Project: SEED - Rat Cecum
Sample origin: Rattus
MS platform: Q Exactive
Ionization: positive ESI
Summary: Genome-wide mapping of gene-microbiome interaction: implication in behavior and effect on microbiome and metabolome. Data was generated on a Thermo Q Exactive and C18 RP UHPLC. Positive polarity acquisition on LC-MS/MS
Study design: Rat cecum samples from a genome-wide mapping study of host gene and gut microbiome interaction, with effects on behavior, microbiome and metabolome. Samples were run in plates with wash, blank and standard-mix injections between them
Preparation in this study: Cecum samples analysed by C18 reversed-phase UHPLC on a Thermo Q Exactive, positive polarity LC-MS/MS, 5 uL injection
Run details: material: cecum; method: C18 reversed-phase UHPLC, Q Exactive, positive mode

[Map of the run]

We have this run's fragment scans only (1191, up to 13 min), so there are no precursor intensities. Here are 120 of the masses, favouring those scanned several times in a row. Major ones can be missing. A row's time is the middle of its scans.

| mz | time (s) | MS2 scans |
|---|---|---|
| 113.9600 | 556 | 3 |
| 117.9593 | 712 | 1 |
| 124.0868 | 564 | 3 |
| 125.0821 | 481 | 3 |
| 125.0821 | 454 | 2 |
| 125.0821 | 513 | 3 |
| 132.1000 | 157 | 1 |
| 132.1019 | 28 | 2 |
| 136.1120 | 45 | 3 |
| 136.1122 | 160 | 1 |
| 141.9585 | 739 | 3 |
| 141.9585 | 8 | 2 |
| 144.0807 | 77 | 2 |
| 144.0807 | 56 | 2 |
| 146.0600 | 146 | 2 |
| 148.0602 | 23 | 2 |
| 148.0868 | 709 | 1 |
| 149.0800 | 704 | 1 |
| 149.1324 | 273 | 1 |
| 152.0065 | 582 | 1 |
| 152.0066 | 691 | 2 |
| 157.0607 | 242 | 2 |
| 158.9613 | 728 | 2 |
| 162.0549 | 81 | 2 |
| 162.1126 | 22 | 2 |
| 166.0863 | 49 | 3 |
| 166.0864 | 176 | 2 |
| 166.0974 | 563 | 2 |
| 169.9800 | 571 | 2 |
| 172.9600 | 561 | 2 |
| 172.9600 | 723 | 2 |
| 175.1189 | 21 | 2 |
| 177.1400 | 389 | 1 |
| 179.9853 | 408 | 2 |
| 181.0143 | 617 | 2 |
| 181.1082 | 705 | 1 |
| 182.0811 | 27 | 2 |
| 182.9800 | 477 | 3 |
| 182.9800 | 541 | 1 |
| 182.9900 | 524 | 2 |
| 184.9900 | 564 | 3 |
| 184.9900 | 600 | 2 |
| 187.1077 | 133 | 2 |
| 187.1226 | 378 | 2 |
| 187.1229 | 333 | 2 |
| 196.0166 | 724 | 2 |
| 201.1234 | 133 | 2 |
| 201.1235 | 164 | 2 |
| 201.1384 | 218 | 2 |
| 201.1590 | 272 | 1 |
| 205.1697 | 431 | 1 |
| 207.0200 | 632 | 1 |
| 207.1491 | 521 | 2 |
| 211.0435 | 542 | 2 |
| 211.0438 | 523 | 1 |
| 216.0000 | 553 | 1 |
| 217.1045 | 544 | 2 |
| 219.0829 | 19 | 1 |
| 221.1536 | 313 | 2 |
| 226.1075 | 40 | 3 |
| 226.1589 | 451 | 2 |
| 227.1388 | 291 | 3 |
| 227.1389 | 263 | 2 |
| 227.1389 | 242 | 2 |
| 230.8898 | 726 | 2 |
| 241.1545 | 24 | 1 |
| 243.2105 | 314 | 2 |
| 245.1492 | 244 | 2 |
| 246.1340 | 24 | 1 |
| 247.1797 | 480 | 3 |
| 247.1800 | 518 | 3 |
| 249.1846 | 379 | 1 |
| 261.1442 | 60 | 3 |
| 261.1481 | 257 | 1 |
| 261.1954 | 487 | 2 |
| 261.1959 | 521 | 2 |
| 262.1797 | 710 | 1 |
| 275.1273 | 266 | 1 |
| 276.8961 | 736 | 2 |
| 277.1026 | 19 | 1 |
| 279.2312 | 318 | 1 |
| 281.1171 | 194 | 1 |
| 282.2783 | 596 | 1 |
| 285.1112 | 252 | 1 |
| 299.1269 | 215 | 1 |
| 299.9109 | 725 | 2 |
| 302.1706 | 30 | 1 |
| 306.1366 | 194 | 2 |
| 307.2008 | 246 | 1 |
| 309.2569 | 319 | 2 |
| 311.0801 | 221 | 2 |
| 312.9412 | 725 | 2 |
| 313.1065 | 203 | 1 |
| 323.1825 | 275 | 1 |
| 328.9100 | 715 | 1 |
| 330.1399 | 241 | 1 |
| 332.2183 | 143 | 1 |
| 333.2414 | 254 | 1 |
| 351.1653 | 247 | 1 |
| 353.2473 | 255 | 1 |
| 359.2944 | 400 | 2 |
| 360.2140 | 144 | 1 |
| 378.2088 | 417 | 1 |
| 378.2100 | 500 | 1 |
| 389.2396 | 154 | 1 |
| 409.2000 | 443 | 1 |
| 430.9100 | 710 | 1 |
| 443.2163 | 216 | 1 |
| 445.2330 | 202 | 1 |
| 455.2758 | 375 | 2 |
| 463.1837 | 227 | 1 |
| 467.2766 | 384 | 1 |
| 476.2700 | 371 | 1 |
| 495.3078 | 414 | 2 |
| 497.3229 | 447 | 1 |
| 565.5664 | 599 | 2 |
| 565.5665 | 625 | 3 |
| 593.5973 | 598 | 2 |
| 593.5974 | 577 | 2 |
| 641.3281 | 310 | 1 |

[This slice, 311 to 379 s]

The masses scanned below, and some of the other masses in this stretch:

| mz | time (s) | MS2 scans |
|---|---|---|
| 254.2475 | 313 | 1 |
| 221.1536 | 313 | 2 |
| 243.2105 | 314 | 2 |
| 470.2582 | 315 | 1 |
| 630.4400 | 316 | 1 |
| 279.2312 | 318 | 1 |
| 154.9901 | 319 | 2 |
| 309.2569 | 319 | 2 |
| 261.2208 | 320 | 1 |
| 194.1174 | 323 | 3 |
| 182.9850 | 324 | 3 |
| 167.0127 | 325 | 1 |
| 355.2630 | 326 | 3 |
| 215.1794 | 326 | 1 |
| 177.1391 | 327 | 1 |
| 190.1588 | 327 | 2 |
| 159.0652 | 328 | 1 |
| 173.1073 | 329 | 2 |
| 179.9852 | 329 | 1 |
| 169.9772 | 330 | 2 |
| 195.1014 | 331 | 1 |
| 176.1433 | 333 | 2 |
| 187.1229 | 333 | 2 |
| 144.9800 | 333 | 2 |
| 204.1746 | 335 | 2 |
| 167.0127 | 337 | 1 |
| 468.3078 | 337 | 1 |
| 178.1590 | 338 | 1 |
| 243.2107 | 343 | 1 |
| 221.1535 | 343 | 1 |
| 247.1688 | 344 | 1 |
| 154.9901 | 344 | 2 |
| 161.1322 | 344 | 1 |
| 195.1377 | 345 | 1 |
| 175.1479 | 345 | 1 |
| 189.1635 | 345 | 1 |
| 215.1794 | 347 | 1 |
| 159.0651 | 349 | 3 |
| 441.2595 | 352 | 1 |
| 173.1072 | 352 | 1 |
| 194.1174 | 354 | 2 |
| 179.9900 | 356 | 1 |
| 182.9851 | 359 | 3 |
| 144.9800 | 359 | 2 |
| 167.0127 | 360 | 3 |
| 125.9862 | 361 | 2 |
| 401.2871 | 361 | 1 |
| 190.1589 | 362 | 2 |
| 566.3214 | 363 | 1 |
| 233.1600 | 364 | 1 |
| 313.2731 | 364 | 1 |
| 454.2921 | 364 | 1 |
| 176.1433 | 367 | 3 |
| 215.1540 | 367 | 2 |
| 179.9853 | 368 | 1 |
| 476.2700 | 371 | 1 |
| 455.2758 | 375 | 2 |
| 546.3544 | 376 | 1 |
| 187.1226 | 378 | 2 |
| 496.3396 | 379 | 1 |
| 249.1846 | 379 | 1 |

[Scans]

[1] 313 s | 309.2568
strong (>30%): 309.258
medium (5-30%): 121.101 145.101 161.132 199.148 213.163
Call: Fragments: 199.148 C15H19+, 161.132 C12H17+, 145.101 C11H13+. Ion formula C23H33+; adduct and structure open. Estimated probability 0.98.

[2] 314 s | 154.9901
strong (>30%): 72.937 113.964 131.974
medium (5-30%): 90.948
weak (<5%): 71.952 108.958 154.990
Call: Reads as inorganic or metal-containing ion. Estimated probability 0.80.

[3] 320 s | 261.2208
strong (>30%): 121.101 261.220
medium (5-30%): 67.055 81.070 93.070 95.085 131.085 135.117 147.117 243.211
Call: Assigned product ions: 135.117 C10H15+, 121.101 C9H13+. Ion formula C18H29O+; adduct and structure open. Estimated probability 1.00.

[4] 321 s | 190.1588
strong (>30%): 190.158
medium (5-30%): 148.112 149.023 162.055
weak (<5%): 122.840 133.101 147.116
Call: Precursor loses C3H6 to 148.112. Ion formula C13H20N+; adduct and structure open. This scan alone may not settle the call.

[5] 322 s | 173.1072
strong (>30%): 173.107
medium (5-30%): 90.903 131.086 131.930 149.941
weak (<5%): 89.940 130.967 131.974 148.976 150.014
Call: Reads as inorganic or metal-containing ion. This scan alone may not settle the call. Estimated probability 0.78.

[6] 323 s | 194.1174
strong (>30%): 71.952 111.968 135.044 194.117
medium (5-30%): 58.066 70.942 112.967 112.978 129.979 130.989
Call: Precursor loses C3H9N to 135.044. Fragments: 135.044 C8H7O2+, 58.066 C3H8N+. Likely formula C11H16NO2 ([M]+, ion C11H16NO2+).

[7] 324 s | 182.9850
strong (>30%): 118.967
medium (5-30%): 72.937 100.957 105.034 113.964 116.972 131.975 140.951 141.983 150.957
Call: Reads as inorganic or metal-containing ion. Estimated probability 0.80.

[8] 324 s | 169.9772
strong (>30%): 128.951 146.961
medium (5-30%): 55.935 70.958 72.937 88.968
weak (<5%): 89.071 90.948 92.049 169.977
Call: Reads as inorganic or metal-containing ion. Estimated probability 0.80.

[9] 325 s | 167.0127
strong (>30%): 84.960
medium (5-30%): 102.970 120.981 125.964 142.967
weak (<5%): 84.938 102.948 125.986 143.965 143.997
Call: Reads as inorganic or metal-containing ion. Estimated probability 0.80.

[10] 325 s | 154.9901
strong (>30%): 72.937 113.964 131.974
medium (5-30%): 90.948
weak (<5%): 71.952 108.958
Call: Reads as inorganic or metal-containing ion. Estimated probability 0.80.

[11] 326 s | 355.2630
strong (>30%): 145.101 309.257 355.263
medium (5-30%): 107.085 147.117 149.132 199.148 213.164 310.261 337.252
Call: Peaks explained: 309.257 C23H33+, 199.148 C15H19+, 149.132 C11H17+, 145.101 C11H13+. Ion formula C24H35O2+; adduct and structure open. Estimated probability 1.00. Class: Steroids and steroid derivatives.

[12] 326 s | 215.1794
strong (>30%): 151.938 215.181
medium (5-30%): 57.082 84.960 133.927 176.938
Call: Ion formula C16H23+; adduct and structure open. This scan alone may not settle the call.

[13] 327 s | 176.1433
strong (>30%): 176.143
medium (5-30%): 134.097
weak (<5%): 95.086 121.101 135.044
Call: Assigned product ions: 134.097 C9H12N+, 121.101 C9H13+, 95.086 C7H11+. Ion formula C12H18N+; adduct and structure open. Estimated probability 0.99.

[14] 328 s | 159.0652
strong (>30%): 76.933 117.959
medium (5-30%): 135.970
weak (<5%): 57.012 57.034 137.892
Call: Reads as inorganic or metal-containing ion. Estimated probability 0.80.

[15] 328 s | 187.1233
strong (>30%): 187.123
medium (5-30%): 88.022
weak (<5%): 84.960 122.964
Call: Best ion formula, uncertain: C12H15N2+. This scan alone may not settle the call.

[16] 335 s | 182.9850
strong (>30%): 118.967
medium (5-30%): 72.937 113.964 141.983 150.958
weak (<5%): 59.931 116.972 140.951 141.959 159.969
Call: Reads as inorganic or metal-containing ion. Estimated probability 0.80.

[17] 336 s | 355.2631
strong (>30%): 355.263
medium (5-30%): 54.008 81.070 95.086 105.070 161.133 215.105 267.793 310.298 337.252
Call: Precursor loses H2O to 337.252. Assigned product ions: 337.252 C24H33O+, 81.070 C6H9+. Best ion formula, uncertain: C24H35O2+. Estimated probability 0.86.
Possible structures for C24H34O2 [M+H]+ (probability): O=C1C2CCCCC2C2CC3CCC4C(=O)C5CCCCC5C4C3CC12: 9%; O=C1C2CCCCC2C2CC3CC4C(=O)C5CCCCC5C4CC3CC12: 4%; O=C1C2CCC3CCCCC3C2C2C1CCC1C3CCCCC3C(=O)C12: 3%; something else: 84%

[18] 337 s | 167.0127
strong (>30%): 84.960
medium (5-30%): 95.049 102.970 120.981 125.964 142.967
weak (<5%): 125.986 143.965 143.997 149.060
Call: Reads as inorganic or metal-containing ion. Estimated probability 0.80.

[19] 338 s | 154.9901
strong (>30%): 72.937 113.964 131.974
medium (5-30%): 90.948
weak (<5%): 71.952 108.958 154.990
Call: Reads as inorganic or metal-containing ion. Estimated probability 0.80.

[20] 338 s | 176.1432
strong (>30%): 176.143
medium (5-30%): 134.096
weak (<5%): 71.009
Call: Precursor loses C3H6 to 134.096. Ion formula C12H18N+; adduct and structure open. This scan alone may not settle the call. Estimated probability 0.98.

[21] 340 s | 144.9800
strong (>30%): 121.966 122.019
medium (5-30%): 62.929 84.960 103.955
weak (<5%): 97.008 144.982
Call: Reads as inorganic or metal-containing ion. Estimated probability 0.80.

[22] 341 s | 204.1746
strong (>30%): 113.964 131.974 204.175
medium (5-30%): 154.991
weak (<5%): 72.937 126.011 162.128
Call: Best ion formula, uncertain: C14H22N+. Another ion of the same compound would help confirm this. Some main peaks are unassigned, so the spectrum may be mixed.

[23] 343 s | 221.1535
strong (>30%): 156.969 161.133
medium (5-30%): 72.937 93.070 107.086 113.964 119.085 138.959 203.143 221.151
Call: Precursor loses H2O to 203.143, C2H4O2 to 161.133. Best ion formula, uncertain: C14H21O2+. This scan alone may not settle the call. Some main peaks are unassigned, so the spectrum may be mixed.

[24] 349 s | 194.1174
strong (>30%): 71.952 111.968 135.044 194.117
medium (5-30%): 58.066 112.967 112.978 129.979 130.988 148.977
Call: Precursor loses C3H9N to 135.044. Peaks explained: 135.044 C8H7O2+, 58.066 C3H8N+. Likely formula C11H16NO2 ([M]+, ion C11H16NO2+).

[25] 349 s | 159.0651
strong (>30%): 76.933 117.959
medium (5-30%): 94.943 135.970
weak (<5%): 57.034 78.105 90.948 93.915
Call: Reads as inorganic or metal-containing ion. Estimated probability 0.80.

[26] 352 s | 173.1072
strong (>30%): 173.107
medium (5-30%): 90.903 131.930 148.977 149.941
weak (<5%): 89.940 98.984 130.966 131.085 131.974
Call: Reads as inorganic or metal-containing ion. This scan alone may not settle the call. Estimated probability 0.78.

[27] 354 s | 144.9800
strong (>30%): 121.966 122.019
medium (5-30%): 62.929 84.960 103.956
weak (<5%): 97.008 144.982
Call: Reads as inorganic or metal-containing ion. Estimated probability 0.80.

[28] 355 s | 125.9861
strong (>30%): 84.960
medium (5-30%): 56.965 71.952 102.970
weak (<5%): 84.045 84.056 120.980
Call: Probably not a sample metabolite as such: calcium adduct ion, CaC3H4NO2+. Estimated probability 0.65.

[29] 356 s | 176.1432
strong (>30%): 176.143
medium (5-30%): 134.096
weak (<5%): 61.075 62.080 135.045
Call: Ion formula C12H18N+; adduct and structure open. Estimated probability 0.98.

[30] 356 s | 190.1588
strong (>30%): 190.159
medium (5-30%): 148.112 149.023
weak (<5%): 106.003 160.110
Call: Precursor loses C3H6 to 148.112. Likely formula C13H19N ([M+H]+, ion C13H20N+).

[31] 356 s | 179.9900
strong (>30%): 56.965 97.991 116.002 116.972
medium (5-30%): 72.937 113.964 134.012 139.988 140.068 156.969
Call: Reads as inorganic or metal-containing ion. Estimated probability 0.80.

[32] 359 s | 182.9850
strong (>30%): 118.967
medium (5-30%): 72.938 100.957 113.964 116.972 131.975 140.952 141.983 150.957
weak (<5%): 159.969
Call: Reads as inorganic or metal-containing ion. Estimated probability 0.80.

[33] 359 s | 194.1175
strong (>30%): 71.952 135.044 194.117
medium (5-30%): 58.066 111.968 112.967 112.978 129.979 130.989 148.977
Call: Precursor loses C3H9N to 135.044. Likely formula C11H16NO2 ([M]+, ion C11H16NO2+).

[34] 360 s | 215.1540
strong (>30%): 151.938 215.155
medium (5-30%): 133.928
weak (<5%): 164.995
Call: Reads as inorganic or metal-containing ion. This scan alone may not settle the call. Estimated probability 0.78.

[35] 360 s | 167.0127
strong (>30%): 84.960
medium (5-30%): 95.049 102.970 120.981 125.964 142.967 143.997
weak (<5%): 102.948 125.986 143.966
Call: Reads as inorganic or metal-containing ion. Estimated probability 0.80.

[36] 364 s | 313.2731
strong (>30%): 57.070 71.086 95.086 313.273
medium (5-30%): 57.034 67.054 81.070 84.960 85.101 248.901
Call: Peaks explained: 95.086 C7H11+, 71.086 C5H11+, 57.070 C4H9+. Ion formula C19H37O3+; adduct and structure open. Estimated probability 1.00. Class: Glycerolipids. May be an in-source fragment.

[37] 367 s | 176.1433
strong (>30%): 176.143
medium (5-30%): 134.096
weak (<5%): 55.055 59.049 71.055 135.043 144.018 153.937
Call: Assigned product ions: 134.096 C9H12N+, 55.055 C4H7+. Ion formula C12H18N+; adduct and structure open. Estimated probability 0.99.

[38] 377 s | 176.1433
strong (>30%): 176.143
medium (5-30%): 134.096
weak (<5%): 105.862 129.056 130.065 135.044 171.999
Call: Ion formula C12H18N+; adduct and structure open. Estimated probability 0.98.

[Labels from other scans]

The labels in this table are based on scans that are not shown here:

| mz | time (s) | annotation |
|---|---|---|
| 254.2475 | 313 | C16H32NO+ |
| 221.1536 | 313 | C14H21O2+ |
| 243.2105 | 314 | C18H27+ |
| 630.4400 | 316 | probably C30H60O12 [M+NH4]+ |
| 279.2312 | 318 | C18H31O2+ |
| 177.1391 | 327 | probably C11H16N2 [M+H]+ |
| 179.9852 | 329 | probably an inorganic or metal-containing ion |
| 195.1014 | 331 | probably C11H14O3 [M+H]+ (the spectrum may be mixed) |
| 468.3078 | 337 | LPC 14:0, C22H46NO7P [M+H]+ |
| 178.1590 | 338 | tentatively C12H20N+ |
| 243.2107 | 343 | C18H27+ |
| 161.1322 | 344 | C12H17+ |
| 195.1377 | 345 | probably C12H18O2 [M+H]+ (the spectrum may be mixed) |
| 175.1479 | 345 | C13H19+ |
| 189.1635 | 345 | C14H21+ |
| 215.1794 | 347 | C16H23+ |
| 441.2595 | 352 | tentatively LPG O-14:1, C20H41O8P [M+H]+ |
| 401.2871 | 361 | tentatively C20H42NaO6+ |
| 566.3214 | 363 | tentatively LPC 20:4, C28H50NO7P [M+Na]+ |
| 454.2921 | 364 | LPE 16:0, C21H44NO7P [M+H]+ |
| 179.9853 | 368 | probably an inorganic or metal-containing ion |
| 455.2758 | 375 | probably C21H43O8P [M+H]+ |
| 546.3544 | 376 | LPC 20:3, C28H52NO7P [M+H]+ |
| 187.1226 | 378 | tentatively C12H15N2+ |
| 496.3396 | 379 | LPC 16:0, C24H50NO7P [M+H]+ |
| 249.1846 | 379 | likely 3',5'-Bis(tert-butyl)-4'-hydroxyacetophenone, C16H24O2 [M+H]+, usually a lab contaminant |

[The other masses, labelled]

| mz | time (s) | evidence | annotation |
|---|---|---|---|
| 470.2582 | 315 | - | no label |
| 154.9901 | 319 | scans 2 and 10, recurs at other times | probably an inorganic or metal-containing ion (perhaps background, or a peak's tail) |
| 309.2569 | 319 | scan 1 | C23H33+ |
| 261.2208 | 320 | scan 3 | C18H29O+ |
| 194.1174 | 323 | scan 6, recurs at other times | probably C11H16NO2 [M]+ (perhaps background, or a peak's tail) |
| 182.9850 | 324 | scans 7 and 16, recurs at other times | probably an inorganic or metal-containing ion (perhaps background, or a peak's tail) |
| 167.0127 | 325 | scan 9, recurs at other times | probably an inorganic or metal-containing ion (perhaps background, or a peak's tail) |
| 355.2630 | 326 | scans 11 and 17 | C24H35O2+ |
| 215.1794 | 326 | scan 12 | probably C16H23+ |
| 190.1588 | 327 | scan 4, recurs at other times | probably C13H20N+ (perhaps background, or a peak's tail) |
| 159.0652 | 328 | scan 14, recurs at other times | probably an inorganic or metal-containing ion (perhaps background, or a peak's tail) |
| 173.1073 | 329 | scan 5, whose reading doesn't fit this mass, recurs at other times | no label (perhaps background, or a peak's tail) |
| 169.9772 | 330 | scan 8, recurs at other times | probably an inorganic or metal-containing ion (perhaps background, or a peak's tail) |
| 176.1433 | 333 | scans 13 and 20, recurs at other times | C12H18N+ (perhaps background, or a peak's tail) |
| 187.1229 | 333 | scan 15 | tentatively C12H15N2+ |
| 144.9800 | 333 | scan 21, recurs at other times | probably an inorganic or metal-containing ion (perhaps background, or a peak's tail) |
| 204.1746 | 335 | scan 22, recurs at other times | tentatively C14H22N+ (the spectrum may be mixed) (perhaps background, or a peak's tail) |
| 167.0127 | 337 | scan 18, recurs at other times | probably an inorganic or metal-containing ion (perhaps background, or a peak's tail) |
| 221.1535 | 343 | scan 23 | tentatively C14H21O2+ (the spectrum may be mixed) |
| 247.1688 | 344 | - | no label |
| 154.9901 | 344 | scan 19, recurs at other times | probably an inorganic or metal-containing ion (perhaps background, or a peak's tail) |
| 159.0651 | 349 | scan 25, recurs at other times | probably an inorganic or metal-containing ion (perhaps background, or a peak's tail) |
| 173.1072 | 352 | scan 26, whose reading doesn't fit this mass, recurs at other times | no label (perhaps background, or a peak's tail) |
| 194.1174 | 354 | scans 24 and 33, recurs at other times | probably C11H16NO2 [M]+ (perhaps background, or a peak's tail) |
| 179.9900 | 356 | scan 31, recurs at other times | probably an inorganic or metal-containing ion (perhaps background, or a peak's tail) |
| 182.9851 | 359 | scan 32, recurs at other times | probably an inorganic or metal-containing ion (perhaps background, or a peak's tail) |
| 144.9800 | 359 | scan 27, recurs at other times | probably an inorganic or metal-containing ion (perhaps background, or a peak's tail) |
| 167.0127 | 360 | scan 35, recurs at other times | probably an inorganic or metal-containing ion (perhaps background, or a peak's tail) |
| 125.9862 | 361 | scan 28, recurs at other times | probably a calcium adduct ion (perhaps background, or a peak's tail) |
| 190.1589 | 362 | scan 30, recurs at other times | probably C13H19N [M+H]+ (perhaps background, or a peak's tail) |
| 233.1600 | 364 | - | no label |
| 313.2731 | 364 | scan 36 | C19H37O3+ |
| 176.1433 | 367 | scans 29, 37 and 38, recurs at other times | C12H18N+ (perhaps background, or a peak's tail) |
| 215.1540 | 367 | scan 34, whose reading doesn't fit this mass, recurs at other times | no label (perhaps background, or a peak's tail) |
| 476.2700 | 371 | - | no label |